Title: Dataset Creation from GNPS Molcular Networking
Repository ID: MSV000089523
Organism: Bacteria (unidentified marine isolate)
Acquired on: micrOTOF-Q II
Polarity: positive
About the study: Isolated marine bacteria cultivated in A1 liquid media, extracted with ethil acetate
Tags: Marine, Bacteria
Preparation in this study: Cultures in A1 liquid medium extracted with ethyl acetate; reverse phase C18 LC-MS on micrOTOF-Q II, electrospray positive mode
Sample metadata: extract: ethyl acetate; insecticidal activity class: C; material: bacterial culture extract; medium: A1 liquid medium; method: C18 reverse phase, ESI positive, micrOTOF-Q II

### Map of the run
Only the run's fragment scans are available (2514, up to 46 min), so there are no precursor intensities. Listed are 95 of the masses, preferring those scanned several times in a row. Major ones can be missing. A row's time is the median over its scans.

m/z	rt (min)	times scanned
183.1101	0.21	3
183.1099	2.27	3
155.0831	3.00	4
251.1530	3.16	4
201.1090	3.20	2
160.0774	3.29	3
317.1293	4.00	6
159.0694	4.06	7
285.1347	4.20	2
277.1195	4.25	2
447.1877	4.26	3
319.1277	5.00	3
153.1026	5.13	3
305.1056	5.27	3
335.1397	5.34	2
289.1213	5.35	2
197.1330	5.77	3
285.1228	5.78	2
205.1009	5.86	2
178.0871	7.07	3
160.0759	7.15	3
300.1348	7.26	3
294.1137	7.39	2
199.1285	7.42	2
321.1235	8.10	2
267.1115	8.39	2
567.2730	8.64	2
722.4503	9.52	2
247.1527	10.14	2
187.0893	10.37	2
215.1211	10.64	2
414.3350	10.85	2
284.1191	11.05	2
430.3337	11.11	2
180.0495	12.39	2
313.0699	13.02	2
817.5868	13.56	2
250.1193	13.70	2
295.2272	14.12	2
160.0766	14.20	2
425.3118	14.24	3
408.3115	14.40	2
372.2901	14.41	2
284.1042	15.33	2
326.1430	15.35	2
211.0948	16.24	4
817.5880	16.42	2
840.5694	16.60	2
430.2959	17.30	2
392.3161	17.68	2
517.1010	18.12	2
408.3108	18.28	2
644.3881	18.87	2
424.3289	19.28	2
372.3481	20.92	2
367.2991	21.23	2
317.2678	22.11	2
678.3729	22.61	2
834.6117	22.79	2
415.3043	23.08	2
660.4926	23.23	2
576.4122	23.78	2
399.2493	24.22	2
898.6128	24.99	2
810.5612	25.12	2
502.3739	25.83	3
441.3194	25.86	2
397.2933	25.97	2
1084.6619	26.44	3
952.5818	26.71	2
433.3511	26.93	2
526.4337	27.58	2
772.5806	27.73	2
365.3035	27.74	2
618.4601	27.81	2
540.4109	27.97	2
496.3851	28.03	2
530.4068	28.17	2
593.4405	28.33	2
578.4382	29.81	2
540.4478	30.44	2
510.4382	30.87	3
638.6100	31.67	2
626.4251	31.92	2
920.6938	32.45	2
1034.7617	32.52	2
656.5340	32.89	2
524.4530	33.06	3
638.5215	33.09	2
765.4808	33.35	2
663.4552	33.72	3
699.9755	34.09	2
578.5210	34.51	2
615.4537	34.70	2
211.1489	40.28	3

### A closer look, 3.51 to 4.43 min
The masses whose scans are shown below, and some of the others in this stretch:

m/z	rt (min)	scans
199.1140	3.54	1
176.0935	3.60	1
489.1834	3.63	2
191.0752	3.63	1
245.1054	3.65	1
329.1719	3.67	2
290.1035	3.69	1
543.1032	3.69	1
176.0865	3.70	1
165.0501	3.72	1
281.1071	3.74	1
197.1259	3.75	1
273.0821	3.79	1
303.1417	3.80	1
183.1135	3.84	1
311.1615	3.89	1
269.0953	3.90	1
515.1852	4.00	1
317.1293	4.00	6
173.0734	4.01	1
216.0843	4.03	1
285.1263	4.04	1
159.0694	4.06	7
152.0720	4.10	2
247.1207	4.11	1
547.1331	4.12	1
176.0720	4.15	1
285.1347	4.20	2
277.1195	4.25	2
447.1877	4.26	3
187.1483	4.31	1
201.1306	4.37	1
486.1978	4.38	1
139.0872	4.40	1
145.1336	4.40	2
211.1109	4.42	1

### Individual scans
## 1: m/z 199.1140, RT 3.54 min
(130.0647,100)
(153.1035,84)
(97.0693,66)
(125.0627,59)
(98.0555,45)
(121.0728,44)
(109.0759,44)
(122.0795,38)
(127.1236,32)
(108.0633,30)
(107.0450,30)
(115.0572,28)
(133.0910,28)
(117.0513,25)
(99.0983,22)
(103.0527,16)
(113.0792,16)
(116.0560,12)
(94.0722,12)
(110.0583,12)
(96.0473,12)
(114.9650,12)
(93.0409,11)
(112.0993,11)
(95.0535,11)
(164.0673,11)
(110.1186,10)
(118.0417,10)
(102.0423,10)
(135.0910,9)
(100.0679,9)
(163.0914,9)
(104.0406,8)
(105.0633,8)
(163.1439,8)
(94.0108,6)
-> By mass alone: 127.1236 C7H15N2+, 122.0795 C4H12NO3+.

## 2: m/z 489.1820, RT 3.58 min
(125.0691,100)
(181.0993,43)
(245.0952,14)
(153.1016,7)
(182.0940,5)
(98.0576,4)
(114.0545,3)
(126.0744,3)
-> Ion formula probably C20H33N4O6S2+. Estimated probability 0.81.
Fragment ions:
- 153.1016: C8H13N2O+
- 125.0691: C6H9N2O+

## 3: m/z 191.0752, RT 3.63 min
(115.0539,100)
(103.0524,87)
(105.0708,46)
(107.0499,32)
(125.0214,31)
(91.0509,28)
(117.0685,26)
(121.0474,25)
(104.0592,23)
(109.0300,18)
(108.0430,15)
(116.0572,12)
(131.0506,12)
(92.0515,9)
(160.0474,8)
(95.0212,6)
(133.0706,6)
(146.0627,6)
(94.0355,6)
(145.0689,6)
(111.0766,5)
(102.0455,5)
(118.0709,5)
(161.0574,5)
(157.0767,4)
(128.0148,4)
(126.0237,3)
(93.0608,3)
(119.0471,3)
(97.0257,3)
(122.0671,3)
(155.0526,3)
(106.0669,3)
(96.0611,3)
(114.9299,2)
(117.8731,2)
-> By mass alone: 115.0539 C9H7+.

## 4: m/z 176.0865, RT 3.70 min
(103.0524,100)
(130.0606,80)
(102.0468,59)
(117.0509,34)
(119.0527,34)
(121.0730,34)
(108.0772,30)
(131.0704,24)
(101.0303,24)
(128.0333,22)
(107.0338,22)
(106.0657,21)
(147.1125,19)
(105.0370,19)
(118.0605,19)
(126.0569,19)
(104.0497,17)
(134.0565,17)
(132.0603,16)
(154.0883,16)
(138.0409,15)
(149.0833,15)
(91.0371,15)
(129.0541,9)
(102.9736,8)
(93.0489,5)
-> No confident match or formula.

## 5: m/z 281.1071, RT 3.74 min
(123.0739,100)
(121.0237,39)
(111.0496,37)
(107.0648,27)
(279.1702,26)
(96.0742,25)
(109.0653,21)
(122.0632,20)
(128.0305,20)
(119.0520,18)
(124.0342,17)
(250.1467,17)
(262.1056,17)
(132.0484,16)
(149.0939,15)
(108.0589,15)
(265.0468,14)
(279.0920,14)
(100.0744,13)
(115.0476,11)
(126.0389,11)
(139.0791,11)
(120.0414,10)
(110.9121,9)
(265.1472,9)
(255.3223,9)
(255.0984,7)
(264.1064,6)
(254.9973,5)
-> Losses from the precursor: C6H10O5 to 119.0520. By mass alone: 109.0653 C7H9O+.

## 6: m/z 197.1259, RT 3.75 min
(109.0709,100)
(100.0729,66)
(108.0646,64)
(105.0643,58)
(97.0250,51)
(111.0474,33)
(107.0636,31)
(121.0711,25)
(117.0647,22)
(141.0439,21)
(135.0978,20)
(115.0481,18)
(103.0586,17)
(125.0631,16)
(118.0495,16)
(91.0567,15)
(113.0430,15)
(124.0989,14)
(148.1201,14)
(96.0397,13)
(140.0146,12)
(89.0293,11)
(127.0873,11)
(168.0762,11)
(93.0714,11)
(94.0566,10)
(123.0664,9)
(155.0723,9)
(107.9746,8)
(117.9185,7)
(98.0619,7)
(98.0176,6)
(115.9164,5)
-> By mass alone: 127.0873 C6H11N2O+, 117.0647 C4H9N2O2+, 105.0643 C3H9N2O2+.

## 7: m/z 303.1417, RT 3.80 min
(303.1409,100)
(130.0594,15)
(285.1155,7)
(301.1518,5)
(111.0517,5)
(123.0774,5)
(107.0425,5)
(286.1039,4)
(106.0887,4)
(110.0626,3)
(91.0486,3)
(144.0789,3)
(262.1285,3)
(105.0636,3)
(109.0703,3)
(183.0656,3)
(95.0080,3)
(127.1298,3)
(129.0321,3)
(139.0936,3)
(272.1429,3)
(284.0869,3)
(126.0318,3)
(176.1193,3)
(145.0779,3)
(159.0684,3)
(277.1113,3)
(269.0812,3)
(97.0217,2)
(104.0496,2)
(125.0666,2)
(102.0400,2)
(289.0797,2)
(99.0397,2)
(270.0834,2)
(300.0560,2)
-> Losses from the precursor: C6H12O6 to 123.0774. By mass alone: 104.0496 C7H6N+.

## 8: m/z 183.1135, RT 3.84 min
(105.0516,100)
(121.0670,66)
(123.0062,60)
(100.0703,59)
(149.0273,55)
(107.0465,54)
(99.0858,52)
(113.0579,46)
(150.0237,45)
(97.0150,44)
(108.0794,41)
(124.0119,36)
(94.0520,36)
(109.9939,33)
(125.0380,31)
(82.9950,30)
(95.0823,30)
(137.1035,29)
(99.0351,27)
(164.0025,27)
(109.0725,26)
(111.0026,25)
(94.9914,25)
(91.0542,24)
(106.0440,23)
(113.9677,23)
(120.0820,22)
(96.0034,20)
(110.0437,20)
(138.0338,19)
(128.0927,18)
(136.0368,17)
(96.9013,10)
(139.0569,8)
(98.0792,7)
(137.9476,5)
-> Ion formula probably C9H15N2O2+. Much of the strong signal is not assigned to this ion.

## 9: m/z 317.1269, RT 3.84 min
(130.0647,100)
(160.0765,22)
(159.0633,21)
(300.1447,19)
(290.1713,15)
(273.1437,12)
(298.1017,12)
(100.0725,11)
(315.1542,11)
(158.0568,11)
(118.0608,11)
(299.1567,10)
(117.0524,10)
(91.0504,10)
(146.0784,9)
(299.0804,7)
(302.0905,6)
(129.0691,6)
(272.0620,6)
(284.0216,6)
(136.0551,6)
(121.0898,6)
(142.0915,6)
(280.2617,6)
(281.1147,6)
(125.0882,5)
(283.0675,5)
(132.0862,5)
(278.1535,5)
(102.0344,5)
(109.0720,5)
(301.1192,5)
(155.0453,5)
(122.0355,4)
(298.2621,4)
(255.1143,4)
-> By mass alone: 130.0647 C9H8N+, 129.0691 C10H9+. Often a marker: 130.0647 (indole methylene); isomers are possible.

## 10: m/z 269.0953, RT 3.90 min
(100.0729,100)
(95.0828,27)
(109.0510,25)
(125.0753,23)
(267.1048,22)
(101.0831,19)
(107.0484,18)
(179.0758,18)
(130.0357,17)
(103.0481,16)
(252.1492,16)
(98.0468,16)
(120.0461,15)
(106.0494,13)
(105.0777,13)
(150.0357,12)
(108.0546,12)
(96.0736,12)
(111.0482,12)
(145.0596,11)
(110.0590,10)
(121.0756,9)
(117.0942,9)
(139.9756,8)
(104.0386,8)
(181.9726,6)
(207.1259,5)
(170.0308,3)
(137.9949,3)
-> By mass alone: 145.0596 C5H9N2O3+, 106.0494 C3H8NO3+.

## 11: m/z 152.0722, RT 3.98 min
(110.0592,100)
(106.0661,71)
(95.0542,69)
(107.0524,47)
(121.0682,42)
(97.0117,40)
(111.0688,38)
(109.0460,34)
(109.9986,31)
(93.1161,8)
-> Likely formula C8H9NO2 ([M+H]+, ion C8H10NO2+). Much of the strong signal is not assigned to this ion.

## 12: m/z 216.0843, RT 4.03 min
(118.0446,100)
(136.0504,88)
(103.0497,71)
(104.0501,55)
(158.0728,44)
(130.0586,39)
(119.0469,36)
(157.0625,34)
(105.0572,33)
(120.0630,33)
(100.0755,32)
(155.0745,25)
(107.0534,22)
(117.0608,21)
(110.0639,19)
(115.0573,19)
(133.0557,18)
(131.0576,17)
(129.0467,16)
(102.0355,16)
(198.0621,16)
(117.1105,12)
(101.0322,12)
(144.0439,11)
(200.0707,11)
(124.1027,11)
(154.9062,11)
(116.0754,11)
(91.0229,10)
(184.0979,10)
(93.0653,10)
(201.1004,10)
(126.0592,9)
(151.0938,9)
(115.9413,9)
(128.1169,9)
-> By mass alone: 104.0501 C7H6N+.

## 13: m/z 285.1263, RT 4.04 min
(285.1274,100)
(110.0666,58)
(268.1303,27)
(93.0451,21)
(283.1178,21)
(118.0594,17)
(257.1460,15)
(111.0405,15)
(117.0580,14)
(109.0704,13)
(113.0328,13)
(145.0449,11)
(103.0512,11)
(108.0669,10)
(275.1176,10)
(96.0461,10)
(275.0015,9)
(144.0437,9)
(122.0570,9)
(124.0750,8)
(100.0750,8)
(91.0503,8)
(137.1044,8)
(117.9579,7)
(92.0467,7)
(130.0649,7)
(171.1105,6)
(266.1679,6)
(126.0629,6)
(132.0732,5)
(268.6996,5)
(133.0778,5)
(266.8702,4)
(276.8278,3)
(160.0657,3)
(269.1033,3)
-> By mass alone: 113.0328 C4H5N2O2+.

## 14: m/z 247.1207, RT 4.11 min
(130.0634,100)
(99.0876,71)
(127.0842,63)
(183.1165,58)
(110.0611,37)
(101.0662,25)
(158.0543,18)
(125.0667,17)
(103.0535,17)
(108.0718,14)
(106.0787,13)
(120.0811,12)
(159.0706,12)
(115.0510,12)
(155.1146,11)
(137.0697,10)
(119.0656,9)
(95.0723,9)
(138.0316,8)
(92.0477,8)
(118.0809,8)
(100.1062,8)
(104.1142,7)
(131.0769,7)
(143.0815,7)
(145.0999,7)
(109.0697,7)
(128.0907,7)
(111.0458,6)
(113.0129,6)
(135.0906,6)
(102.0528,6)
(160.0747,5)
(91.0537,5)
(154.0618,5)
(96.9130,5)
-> By mass alone: 120.0811 C8H10N+, 103.0535 C8H7+, 91.0537 C7H7+.

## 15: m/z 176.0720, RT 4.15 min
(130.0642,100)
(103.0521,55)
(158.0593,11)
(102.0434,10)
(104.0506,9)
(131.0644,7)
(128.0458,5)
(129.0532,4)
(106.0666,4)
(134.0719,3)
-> Losses from the precursor: H2O to 158.0593, CH2O2 to 130.0642.

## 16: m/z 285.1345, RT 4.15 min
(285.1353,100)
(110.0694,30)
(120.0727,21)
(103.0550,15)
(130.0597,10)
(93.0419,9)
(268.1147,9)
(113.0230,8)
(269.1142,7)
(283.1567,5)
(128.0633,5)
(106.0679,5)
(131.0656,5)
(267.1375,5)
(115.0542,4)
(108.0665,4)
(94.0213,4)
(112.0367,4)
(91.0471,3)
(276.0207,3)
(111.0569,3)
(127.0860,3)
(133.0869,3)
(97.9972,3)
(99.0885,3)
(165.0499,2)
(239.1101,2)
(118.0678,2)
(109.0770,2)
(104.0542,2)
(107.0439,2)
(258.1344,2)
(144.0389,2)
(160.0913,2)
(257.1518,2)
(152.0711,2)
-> Ion formula probably C15H17N4O2+. A better scan would help confirm this.

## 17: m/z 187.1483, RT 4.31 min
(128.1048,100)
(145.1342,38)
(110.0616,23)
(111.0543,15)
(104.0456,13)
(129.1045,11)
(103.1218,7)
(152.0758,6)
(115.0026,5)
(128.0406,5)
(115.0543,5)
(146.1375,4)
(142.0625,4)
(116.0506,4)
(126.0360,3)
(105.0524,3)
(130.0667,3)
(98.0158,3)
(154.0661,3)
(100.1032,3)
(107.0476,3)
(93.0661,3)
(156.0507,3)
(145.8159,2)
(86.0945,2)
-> Unknown.

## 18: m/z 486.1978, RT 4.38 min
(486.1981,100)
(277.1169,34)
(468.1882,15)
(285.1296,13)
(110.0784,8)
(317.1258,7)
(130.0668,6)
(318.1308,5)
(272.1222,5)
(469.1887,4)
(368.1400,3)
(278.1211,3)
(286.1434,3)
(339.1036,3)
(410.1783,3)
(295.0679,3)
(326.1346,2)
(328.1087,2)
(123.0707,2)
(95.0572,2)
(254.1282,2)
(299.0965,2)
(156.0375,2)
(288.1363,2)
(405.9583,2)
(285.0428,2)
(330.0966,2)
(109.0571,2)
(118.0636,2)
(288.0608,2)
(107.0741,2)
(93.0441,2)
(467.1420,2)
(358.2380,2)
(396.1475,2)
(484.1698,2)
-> Formula C22H22F3N9O ([M+H]+), rings plus double bonds: 15. No structure assigned.
Fragment ions:
- 486.1981: C22H23F3N9O+ precursor
- 468.1882: C22H21F3N9+ loss of H2O
- 339.1036: C18H13F2N4O+
- 330.0966: C16H11F3N5+
- 318.1308: C18H16N5O+
- 295.0679: C17H9F2N2O+
- 286.1434: C15H17FN5+
- 285.1296: C13H16F3N4+
- 130.0668: C6H9FNO+
- 118.0636: C8H8N+
- 110.0784: C4H10F2N+
- 109.0571: C3H7F2N2+

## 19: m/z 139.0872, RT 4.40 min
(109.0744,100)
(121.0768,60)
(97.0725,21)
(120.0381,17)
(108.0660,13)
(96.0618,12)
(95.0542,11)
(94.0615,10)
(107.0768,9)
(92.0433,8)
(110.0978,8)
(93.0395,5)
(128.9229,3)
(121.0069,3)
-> The ion is C7H11N2O+. A better scan would help confirm this.

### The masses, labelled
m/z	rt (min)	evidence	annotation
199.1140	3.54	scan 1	not assigned
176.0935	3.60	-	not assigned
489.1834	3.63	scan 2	tentatively C20H33N4O6S2+
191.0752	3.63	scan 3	not assigned
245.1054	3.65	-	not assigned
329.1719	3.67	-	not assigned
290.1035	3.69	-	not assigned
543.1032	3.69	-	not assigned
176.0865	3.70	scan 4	not assigned
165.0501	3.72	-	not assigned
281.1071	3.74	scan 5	not assigned
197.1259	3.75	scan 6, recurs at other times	not assigned (perhaps background, or a peak's tail)
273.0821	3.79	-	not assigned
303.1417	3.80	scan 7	not assigned
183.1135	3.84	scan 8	tentatively C9H15N2O2+ (the spectrum may be mixed)
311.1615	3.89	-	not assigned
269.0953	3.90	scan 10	not assigned
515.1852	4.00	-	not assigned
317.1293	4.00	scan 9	not assigned
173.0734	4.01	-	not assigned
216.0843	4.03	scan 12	not assigned
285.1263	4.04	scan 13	not assigned
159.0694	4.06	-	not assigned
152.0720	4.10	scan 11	probably C8H9NO2 [M+H]+ (the spectrum may be mixed)
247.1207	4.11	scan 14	not assigned
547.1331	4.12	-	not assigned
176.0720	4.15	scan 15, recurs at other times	not assigned (perhaps background, or a peak's tail)
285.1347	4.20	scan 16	tentatively C15H17N4O2+
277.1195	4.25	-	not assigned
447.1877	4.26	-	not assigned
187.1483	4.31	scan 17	not assigned
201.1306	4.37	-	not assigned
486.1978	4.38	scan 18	probably C22H22F3N9O [M+H]+
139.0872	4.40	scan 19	probably C7H11N2O+
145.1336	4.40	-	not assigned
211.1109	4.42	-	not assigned